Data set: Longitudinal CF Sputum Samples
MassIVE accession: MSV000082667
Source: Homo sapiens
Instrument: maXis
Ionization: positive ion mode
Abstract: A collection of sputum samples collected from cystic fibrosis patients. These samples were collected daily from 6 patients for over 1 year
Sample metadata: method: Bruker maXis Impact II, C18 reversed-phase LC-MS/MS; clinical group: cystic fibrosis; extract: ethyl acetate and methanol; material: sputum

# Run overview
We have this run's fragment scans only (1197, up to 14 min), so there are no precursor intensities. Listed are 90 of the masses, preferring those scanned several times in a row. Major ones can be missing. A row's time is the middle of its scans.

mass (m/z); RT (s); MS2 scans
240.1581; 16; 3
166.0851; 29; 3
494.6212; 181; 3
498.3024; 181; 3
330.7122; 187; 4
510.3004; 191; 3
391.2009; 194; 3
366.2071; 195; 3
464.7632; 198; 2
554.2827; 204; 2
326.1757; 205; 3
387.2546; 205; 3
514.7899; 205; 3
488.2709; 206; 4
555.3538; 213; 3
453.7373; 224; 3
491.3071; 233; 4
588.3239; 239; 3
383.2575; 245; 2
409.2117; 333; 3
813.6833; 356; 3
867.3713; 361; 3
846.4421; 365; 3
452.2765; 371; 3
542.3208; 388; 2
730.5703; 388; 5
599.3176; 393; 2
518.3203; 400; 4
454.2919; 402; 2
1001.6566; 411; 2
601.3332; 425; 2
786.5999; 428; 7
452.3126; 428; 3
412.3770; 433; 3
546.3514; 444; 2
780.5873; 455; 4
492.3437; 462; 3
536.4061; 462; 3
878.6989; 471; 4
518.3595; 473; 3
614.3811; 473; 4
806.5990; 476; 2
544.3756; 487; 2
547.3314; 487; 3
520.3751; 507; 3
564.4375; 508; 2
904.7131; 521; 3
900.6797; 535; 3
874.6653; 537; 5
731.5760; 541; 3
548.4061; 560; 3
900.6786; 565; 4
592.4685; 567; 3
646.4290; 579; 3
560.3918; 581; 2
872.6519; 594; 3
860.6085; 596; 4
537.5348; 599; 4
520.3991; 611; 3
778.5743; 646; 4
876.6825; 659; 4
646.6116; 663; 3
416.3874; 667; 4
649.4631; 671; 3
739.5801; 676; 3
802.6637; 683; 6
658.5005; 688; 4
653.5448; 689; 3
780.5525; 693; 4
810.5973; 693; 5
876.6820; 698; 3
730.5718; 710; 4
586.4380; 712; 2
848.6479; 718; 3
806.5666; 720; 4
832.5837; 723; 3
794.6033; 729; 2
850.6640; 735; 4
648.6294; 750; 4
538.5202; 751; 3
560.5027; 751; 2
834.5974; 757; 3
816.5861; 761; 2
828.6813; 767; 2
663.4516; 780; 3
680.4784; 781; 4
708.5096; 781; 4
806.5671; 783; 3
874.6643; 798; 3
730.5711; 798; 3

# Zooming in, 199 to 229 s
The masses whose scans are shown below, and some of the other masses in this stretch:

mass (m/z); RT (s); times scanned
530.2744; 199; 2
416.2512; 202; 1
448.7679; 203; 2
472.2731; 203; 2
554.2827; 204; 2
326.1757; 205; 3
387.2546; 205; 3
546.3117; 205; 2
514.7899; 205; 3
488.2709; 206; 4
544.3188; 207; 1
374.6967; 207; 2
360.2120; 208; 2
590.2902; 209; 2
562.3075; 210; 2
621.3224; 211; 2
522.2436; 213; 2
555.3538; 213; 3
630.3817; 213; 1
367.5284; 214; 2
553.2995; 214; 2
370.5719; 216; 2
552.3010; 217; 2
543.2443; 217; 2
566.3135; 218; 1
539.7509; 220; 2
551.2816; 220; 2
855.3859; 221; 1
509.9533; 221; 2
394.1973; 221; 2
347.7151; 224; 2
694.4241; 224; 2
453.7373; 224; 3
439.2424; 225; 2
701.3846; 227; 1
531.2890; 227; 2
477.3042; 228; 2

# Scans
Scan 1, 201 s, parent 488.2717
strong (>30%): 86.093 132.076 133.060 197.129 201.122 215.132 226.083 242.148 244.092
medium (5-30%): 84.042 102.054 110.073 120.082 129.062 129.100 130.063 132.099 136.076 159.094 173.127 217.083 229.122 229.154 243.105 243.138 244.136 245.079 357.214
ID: Ion C21H38N5O8+, likely [M+H]+ of C21H37N5O8; structure open. This scan alone may not settle the call.
Annotated peaks:
- m/z 243.105 C8H19O8+
- m/z 242.148 C11H20N3O3+
- m/z 229.154 C11H21N2O3+
- m/z 229.122 C15H17O2+
- m/z 217.083 C11H11N3O2+•
- m/z 201.122 C9H17N2O3+
- m/z 173.127 C8H17N2O2+
- m/z 133.060 C4H9N2O3+
- m/z 132.076 C4H10N3O2+
- m/z 130.063 C9H8N+
- m/z 102.054 C4H8NO2+

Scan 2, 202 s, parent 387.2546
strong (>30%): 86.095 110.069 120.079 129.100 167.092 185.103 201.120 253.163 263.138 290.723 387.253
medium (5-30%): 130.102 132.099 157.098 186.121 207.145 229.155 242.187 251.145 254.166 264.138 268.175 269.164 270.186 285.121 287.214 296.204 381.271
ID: Fragments with one fitting formula: 120.079 C8H10N+, 86.095 C5H12N+. Often a marker: 120.079 (phenylalanine immonium), 86.095 (leucine or isoleucine immonium); isomers are possible.

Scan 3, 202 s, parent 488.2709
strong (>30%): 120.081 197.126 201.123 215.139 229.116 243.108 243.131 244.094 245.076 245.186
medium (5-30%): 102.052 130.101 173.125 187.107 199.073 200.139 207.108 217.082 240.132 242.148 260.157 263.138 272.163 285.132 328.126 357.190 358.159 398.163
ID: Ion C21H38N5O8+, likely [M+H]+ of C21H37N5O8; structure open. This scan alone may not settle the call.
Annotated peaks:
- m/z 398.163 C18H26N2O8+•
- m/z 358.159 C15H24N3O7+
- m/z 285.132 C14H21O6+
- m/z 263.138 C14H19N2O3+
- m/z 260.157 C11H22N3O4+
- m/z 245.186 C12H25N2O3+
- m/z 245.076 C9H13N2O6+
- m/z 242.148 C11H20N3O3+
- m/z 240.132 C11H18N3O3+
- m/z 229.116 C10H17N2O4+
- m/z 217.082 C11H11N3O2+•
- m/z 215.139 C13H17N3+•
- m/z 207.108 C6H15N4O4+
- m/z 201.123 C12H15N3+•
- m/z 199.073 C13H11O2+
- m/z 197.126 C10H17N2O2+
- m/z 187.107 C8H15N2O3+

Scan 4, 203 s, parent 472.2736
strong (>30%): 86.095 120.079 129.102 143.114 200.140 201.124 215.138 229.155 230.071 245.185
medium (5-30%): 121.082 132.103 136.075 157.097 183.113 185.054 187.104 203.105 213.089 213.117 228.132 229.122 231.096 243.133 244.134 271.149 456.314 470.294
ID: Fragments with one fitting formula: 136.075 C8H10NO+, 129.102 C6H13N2O+, 86.095 C5H12N+. Often a marker: 136.075 (tyrosine immonium), 86.095 (leucine or isoleucine immonium); isomers are possible.

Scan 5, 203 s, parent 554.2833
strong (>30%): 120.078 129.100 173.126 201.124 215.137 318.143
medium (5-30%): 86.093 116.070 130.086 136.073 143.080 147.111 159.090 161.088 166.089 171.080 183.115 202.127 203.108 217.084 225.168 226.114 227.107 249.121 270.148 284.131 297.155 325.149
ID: Tentative composition C25H40N5O9+. This scan alone may not settle the call.
Annotated peaks:
- m/z 325.149 C14H21N4O5+
- m/z 318.143 C16H20N3O4+
- m/z 270.148 C17H20NO2+
- m/z 249.121 C13H17N2O3+
- m/z 226.114 C5H16N5O5+
- m/z 225.168 C11H21N4O+
- m/z 217.084 C13H13O3+
- m/z 215.137 C10H19N2O3+
- m/z 201.124 C12H15N3+•
- m/z 183.115 C14H15+
- m/z 171.080 C12H11O+
- m/z 159.090 C10H11N2+
- m/z 147.111 C6H15N2O2+
- m/z 143.080 C6H11N2O2+
- m/z 116.070 C5H10NO2+
Chance of each structure for C25H39N5O9 [M+H]+:
- CC(C)CC(NC(=O)C(NC(=O)C(Cc1ccc(O)cc1)NC(=O)C(N)CO)C(C)O)C(=O)NC(C)C(=O)O: 0.04
- CC(C)C(NC(=O)C(NC(=O)C(N)CO)C(C)O)C(=O)NC(C(=O)NC(Cc1ccccc1)C(=O)O)C(C)O (in silico): 0.04
- CC(C)CC(NC(=O)C(CO)NC(=O)C(N)Cc1ccccc1)C(=O)NC(CO)C(=O)NC(C(=O)O)C(C)O: 0.03
- other: 0.89

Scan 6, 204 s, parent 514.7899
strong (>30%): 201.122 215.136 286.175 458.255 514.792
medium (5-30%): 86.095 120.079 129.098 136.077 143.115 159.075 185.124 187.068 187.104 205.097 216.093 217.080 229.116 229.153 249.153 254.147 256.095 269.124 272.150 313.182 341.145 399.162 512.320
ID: Fragments with one fitting formula: 159.075 C6H11N2O3+, 86.095 C5H12N+. Often a marker: 86.095 (leucine or isoleucine immonium); isomers are possible.

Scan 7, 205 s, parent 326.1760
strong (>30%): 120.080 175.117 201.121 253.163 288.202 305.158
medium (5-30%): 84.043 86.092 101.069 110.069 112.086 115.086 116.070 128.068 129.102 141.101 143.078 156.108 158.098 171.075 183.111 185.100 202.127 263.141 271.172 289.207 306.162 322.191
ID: Fragments with one fitting formula: 171.075 C7H11N2O3+, 129.102 C6H13N2O+, 120.080 C8H10N+, 116.070 C5H10NO2+, 115.086 C5H11N2O+. Often a marker: 120.080 (phenylalanine immonium); isomers are possible.

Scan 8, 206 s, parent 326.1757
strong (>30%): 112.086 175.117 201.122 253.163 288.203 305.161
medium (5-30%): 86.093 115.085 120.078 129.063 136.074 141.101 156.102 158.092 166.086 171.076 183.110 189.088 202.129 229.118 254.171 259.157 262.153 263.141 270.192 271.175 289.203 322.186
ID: Fragments with one fitting formula: 115.085 C5H11N2O+.

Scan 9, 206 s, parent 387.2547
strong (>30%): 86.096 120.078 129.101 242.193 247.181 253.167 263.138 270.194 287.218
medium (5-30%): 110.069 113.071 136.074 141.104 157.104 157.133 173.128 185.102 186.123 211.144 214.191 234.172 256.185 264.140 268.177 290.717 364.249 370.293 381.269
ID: Fragments with one fitting formula: 157.133 C8H17N2O+, 86.096 C5H12N+. Often a marker: 86.096 (leucine or isoleucine immonium); isomers are possible.

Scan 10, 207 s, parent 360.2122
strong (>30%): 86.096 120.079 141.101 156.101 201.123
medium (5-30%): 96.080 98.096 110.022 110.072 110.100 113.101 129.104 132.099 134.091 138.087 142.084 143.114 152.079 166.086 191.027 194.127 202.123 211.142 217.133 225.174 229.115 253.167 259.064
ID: Tentative composition C16H30N3O6+.
Annotated peaks:
- m/z 229.115 C10H17N2O4+
- m/z 217.133 C13H17N2O+
- m/z 211.142 C11H19N2O2+
- m/z 194.127 C10H16N3O+
- m/z 191.027 C5H7N2O6+
- m/z 156.101 C8H14NO2+
- m/z 141.101 C7H13N2O+
- m/z 138.087 C3H12N3O3+
- m/z 134.091 C4H12N3O2+
- m/z 120.079 C8H10N+
- m/z 110.022 C5H4NO2+
- m/z 98.096 C6H12N+
- m/z 96.080 C6H10N+
- m/z 86.096 C5H12N+
Chance of each structure for C16H29N3O6 [M+H]+:
- Asp-Ile-Leu, CCC(C)C(NC(=O)C(N)CC(=O)O)C(=O)NC(CC(C)C)C(=O)O: 0.14
- Asp-Ile-Ile, CCC(C)C(NC(=O)C(NC(=O)C(N)CC(=O)O)C(C)CC)C(=O)O: 0.10
- Asp-Leu-Leu, CC(C)CC(NC(=O)C(CC(C)C)NC(=O)C(N)CC(=O)O)C(=O)O: 0.10
- Leu-Asp-Leu, CC(C)CC(N)C(=O)NC(CC(=O)O)C(=O)NC(CC(C)C)C(=O)O: 0.08
- Asp-Leu-Ile, CCC(C)C(NC(=O)C(CC(C)C)NC(=O)C(N)CC(=O)O)C(=O)O: 0.04
- other: 0.54

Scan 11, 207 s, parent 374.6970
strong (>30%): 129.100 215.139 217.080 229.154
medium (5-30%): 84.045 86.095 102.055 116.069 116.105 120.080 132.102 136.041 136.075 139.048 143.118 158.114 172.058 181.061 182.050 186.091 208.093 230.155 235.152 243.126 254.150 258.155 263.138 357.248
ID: Fragments with one fitting formula: 139.048 C6H7N2O2+, 136.075 C8H10NO+, 120.080 C8H10N+, 116.069 C5H10NO2+, 102.055 C4H8NO2+, 86.095 C5H12N+, 84.045 C4H6NO+. Often a marker: 120.080 (phenylalanine immonium), 86.095 (leucine or isoleucine immonium); isomers are possible.

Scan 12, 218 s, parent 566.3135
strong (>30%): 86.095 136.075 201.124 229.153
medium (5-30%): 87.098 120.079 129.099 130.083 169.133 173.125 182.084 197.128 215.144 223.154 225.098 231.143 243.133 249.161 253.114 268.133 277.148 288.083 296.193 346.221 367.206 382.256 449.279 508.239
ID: Fragments with one fitting formula: 169.133 C9H17N2O+, 120.079 C8H10N+. Often a marker: 120.079 (phenylalanine immonium); isomers are possible.

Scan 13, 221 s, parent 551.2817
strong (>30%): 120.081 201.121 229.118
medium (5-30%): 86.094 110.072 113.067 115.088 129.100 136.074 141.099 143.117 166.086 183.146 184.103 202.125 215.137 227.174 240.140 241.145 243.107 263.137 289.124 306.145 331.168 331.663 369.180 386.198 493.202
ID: Ion C25H39N6O8+, likely [M+H]+ of C25H38N6O8; structure open.
Annotated peaks:
- m/z 493.202 C21H29N6O8+ (C4H10 lost)
- m/z 386.198 C16H28N5O6+
- m/z 369.180 C21H25N2O4+
- m/z 306.145 C17H22O5+•
- m/z 263.137 C14H19N2O3+
- m/z 227.174 C12H23N2O2+
- m/z 215.137 C10H19N2O3+
- m/z 201.121 C9H17N2O3+
- m/z 143.117 C7H15N2O+
- m/z 136.074 C8H10NO+
- m/z 120.081 C8H10N+

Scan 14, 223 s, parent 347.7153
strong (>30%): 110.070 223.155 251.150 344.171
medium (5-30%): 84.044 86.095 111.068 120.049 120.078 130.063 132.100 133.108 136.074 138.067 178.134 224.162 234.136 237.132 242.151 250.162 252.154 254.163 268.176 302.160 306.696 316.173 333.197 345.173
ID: Fragments with one fitting formula: 86.095 C5H12N+, 84.044 C4H6NO+. Often a marker: 86.095 (leucine or isoleucine immonium); isomers are possible.

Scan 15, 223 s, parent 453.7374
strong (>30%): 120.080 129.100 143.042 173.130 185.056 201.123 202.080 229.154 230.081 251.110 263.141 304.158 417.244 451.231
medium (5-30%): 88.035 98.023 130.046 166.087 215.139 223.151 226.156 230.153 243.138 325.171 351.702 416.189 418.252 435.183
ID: Fragments with one fitting formula: 120.080 C8H10N+, 98.023 C4H4NO2+. Often a marker: 120.080 (phenylalanine immonium); isomers are possible.

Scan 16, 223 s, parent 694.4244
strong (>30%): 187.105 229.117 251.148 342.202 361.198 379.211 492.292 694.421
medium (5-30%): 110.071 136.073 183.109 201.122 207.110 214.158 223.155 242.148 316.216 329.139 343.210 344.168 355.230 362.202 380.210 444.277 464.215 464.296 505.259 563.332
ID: Ion C32H56N9O8+, likely [M+H]+ of C32H55N9O8; structure open. This scan alone may not settle the call.
Annotated peaks:
- m/z 694.421 C32H56N9O8+ precursor
- m/z 505.259 C25H37N4O7+
- m/z 464.215 C15H30N9O8+
- m/z 242.148 C11H20N3O3+
- m/z 214.158 C15H20N+
- m/z 201.122 C9H17N2O3+
- m/z 187.105 C8H15N2O3+
- m/z 110.071 C5H8N3+

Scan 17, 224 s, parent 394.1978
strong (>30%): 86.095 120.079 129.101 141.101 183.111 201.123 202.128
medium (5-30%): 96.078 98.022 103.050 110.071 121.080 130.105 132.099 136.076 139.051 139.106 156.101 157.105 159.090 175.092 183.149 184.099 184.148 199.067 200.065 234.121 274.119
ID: Tentative composition C19H28N3O6+.
Annotated peaks:
- m/z 274.119 C16H18O4+•
- m/z 234.121 C12H16N3O2+
- m/z 201.123 C9H17N2O3+
- m/z 200.065 C7H10N3O4+
- m/z 184.099 C12H12N2+•
- m/z 183.149 C10H19N2O+
- m/z 183.111 C9H15N2O2+
- m/z 159.090 C10H11N2+
- m/z 156.101 C8H14NO2+
- m/z 141.101 C7H13N2O+
- m/z 129.101 C6H13N2O+
- m/z 120.079 C8H10N+
- m/z 110.071 C5H8N3+
- m/z 103.050 C3H7N2O2+
- m/z 98.022 C4H4NO2+
- m/z 86.095 C5H12N+
Chance of each structure for C19H27N3O6 [M+H]+:
- Asp-Leu-Phe, CC(C)CC(NC(=O)C(N)CC(=O)O)C(=O)NC(Cc1ccccc1)C(=O)O: 0.31
- Leu-Asp-Phe, CC(C)CC(N)C(=O)NC(CC(=O)O)C(=O)NC(Cc1ccccc1)C(=O)O: 0.10
- Asp-Ile-Phe, CCC(C)C(NC(=O)C(N)CC(=O)O)C(=O)NC(Cc1ccccc1)C(=O)O: 0.05
- other: 0.54

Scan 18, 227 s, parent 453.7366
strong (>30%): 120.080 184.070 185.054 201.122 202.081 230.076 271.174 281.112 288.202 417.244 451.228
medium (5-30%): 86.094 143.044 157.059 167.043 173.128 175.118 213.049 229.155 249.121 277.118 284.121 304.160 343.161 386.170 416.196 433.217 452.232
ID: Fragments with one fitting formula: 157.059 C6H9N2O3+, 120.080 C8H10N+. Often a marker: 120.080 (phenylalanine immonium); isomers are possible.

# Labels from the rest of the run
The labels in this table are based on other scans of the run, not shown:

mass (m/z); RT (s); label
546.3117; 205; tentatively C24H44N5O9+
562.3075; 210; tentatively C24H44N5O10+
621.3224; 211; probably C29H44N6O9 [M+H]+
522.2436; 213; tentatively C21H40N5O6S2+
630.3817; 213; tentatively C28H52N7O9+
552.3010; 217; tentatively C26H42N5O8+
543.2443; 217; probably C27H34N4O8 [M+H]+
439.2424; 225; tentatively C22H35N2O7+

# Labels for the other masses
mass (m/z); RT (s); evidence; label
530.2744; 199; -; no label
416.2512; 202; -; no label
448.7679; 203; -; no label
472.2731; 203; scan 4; no label
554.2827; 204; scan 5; tentatively C25H40N5O9+
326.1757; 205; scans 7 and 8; no label
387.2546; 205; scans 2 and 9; no label
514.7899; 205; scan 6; no label
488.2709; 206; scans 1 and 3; probably C21H37N5O8 [M+H]+
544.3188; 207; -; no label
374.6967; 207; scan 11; no label
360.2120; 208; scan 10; tentatively C16H30N3O6+
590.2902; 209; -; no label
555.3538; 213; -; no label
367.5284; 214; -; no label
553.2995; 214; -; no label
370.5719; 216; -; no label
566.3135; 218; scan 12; no label
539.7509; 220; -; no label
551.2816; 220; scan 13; probably C25H38N6O8 [M+H]+
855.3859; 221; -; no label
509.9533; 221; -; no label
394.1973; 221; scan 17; tentatively C19H28N3O6+
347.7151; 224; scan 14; no label
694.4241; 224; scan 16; probably C32H55N9O8 [M+H]+
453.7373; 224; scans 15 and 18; no label
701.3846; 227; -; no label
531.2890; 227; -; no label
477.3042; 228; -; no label